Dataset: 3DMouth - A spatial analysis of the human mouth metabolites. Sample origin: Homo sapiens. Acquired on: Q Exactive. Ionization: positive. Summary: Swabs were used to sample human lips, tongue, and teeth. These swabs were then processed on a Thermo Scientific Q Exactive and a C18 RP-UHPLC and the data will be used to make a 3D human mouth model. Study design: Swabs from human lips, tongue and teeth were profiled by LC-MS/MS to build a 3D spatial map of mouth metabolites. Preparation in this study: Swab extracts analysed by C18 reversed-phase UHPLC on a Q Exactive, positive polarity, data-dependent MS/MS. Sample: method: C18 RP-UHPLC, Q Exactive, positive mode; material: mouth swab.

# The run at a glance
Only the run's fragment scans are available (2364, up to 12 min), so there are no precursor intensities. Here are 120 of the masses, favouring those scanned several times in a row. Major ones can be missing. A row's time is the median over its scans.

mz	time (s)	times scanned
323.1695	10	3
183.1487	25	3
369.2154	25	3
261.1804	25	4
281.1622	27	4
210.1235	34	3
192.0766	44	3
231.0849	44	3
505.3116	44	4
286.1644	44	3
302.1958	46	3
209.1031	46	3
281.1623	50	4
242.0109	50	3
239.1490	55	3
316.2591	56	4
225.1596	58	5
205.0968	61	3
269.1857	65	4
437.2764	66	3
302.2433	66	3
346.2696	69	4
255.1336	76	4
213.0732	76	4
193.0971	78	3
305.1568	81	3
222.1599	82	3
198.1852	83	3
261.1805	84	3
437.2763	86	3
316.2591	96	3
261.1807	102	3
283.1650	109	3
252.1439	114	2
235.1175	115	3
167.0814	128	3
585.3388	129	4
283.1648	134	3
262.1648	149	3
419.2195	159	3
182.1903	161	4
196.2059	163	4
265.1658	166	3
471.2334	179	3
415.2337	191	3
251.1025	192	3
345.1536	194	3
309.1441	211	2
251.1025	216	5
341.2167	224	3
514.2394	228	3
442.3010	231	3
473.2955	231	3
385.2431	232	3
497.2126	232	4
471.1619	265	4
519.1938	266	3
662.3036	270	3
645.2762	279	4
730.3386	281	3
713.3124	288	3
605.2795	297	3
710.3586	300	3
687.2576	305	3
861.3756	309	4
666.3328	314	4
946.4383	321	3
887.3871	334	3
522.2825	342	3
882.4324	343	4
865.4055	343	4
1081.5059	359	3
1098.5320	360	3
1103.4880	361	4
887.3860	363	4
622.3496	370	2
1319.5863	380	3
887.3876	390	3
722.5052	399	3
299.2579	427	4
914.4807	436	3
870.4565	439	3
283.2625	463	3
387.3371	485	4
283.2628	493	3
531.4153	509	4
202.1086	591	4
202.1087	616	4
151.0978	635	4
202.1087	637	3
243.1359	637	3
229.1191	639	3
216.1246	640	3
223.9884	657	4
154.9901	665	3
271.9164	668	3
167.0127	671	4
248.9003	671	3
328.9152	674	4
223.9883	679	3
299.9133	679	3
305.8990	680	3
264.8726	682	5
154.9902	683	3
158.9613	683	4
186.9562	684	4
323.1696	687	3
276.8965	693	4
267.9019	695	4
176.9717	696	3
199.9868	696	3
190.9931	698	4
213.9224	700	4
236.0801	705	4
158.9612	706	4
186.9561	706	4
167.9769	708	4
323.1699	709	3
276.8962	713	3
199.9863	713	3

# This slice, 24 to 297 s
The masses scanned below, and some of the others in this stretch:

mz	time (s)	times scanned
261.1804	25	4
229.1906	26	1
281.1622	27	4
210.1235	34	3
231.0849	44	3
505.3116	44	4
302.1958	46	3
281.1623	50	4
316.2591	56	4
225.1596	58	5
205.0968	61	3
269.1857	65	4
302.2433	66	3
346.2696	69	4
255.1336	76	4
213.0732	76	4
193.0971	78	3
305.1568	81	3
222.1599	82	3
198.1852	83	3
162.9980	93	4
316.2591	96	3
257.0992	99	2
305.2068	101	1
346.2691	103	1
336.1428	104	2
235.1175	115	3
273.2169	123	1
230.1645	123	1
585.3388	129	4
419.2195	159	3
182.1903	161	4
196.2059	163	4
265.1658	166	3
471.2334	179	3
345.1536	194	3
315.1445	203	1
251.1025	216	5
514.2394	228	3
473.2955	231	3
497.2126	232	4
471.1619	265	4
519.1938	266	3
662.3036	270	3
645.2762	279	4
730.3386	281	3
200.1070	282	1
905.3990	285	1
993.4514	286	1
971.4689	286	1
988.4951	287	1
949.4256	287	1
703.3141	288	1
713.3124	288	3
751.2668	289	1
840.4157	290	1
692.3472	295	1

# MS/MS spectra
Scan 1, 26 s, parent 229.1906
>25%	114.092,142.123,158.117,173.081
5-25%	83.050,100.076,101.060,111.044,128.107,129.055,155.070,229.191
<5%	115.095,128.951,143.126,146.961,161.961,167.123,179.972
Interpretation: C12H25N2O2+; most likely C12H24N2O2 as [M+H]+. No structure assigned.

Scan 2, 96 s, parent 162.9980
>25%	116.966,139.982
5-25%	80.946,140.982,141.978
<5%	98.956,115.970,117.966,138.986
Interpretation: Reads as inorganic or metal-containing ion.

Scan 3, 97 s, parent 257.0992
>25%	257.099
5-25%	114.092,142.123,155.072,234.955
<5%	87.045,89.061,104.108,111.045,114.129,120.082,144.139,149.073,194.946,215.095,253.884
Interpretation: Ion formula probably C10H18NaO6+. This ion alone may not settle the call.

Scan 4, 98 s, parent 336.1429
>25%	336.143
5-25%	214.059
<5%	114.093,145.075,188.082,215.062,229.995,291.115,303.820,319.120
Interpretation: Ion formula probably C16H19N5NaO2+. A better scan would help confirm this.

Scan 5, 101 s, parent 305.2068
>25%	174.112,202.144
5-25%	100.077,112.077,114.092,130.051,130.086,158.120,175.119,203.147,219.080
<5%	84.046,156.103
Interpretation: Candidate ion formulas, none certain: C14H29N2O5+ 0.64. If right, neutral C14H28N2O5, [M+H]+. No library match.

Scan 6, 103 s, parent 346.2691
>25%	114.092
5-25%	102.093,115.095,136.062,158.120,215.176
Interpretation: Candidate ion formulas, none certain: C17H36N3O4+ 0.29. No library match.

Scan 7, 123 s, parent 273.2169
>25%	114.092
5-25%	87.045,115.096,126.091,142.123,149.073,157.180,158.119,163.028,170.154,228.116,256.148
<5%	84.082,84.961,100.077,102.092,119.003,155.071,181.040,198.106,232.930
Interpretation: C14H29N2O3+; most likely C14H28N2O3 as [M+H]+. No structure assigned.

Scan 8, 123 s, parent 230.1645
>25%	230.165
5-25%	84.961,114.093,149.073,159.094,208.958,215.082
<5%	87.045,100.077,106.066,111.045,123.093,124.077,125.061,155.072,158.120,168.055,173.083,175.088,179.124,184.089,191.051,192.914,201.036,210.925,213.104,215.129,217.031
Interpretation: Fragments with one fitting formula: 106.066 C7H8N+. No formula scored well. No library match.

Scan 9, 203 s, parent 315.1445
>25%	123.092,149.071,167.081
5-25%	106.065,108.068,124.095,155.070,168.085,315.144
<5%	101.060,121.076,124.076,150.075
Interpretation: Level 4: C16H19N4O3+.

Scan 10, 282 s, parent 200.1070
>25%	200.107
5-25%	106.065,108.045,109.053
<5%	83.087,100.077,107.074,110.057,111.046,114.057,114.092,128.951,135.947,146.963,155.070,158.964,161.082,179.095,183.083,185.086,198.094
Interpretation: C13H14NO+; most likely C13H13NO as [M+H]+. No structure assigned. Class: Benzene and substituted derivatives.

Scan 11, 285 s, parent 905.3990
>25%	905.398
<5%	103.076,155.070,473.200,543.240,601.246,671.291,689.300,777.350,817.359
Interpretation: Ion formula probably C40H66NaO21+.

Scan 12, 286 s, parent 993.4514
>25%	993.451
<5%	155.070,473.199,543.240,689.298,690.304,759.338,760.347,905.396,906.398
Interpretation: C44H74NaO23+; most likely C44H74O23 as [M+Na]+. No structure assigned. This ion alone may not settle the call.

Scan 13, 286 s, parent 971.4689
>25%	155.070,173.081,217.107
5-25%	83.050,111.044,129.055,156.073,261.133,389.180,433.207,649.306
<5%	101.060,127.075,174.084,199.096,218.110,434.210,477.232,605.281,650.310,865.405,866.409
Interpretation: Comes out with scan 12, and together they fit one molecule, C44H74O23, as [M+Na]+ there and [M+H]+ here. So this ion is probably C44H75O23+.

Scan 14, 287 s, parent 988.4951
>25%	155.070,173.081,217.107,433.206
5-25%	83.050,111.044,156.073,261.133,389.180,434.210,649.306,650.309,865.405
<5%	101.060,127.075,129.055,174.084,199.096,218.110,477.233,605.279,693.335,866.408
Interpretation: Appears at about the same time as scan 12, and the two masses fit one molecule, C44H74O23, as [M+Na]+ there and [M+NH4]+ here. So this ion is probably C44H78NO23+.

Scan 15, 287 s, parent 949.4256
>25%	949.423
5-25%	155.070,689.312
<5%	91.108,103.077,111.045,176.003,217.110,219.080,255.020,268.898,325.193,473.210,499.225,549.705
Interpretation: C42H70NaO22+; most likely C42H70O22 as [M+Na]+. No structure assigned. This ion alone may not settle the call.

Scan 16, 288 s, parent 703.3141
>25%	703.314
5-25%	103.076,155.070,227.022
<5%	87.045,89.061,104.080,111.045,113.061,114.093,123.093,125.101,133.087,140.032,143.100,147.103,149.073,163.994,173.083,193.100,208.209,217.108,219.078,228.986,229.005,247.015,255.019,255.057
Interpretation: C31H52NaO16+; most likely C31H52O16 as [M+Na]+. No structure assigned. Class: Carboxylic acids and derivatives. This ion alone may not settle the call.

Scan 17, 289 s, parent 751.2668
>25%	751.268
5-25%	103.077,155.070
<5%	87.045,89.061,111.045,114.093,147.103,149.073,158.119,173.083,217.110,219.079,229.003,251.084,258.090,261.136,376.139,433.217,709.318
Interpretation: Fragments with one fitting formula: 158.119 C8H16NO2+, 147.103 C7H15O3+, 114.093 C6H12NO+, 111.045 C6H7O2+, 87.045 C4H7O2+. No formula scored well. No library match.

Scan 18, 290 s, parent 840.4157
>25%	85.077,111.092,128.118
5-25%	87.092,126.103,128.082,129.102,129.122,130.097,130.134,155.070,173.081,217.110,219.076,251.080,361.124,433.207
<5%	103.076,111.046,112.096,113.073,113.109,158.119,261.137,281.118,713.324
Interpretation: Fragments with one fitting formula: 130.134 C6H16N3+, 130.097 C5H12N3O+, 111.092 C6H11N2+, 87.092 C4H11N2+, 85.077 C4H9N2+. No formula scored well. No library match.

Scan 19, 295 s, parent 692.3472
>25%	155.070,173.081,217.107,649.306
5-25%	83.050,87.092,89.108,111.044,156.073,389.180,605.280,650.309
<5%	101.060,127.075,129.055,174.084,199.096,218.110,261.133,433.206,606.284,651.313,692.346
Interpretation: Ion formula C32H54NO15+; adduct and structure open. This ion alone may not settle the call.

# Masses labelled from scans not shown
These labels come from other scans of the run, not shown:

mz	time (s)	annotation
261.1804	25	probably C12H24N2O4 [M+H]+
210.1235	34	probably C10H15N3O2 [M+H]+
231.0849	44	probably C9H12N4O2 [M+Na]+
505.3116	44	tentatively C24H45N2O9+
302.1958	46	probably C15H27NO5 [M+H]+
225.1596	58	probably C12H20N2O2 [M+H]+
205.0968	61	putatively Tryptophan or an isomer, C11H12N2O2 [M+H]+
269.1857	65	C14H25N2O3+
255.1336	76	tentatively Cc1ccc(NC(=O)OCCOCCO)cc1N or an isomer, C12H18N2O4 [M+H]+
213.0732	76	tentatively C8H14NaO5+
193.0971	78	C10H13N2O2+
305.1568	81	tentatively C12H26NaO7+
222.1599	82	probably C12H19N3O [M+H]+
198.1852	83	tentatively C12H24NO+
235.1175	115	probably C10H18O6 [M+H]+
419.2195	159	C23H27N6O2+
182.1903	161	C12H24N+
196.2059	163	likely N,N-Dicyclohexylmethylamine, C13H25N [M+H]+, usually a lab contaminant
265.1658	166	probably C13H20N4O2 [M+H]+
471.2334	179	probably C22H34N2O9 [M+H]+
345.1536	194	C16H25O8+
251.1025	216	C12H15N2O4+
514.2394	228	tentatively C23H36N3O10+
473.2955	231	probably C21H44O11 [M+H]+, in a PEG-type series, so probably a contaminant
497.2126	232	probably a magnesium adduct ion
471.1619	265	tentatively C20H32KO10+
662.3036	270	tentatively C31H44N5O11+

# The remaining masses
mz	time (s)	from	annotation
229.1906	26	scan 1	probably C12H24N2O2 [M+H]+
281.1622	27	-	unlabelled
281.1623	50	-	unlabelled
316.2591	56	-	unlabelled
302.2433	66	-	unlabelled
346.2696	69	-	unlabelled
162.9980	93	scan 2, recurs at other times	probably an inorganic or metal-containing ion (perhaps background, or a peak's tail)
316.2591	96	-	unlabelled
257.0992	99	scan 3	tentatively C10H18NaO6+
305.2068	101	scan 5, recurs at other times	unlabelled (perhaps background, or a peak's tail)
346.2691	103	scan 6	unlabelled
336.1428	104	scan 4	tentatively C16H19N5NaO2+
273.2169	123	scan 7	probably C14H28N2O3 [M+H]+
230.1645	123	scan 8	unlabelled
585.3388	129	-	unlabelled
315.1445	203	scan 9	C16H19N4O3+
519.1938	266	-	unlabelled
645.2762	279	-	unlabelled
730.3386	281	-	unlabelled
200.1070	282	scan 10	probably C13H13NO [M+H]+
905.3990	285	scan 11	tentatively C40H66NaO21+
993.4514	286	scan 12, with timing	probably [M+Na]+ of the molecule that gives 988.4951 (C44H74O23)
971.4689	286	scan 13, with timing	probably [M+H]+ of the molecule that gives 988.4951 (C44H74O23)
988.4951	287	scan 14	probably C44H74O23 [M+NH4]+
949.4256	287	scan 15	probably C42H70O22 [M+Na]+
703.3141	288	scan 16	probably C31H52O16 [M+Na]+
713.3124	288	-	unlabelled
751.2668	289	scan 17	unlabelled
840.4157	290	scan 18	unlabelled
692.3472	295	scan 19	probably C32H54NO15+

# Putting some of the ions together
- At 287 s, 3 masses probably come from one molecule, C44H74O23: 988.4951 [M+NH4]+, 971.4689 [M+H]+ and 993.4514 [M+Na]+.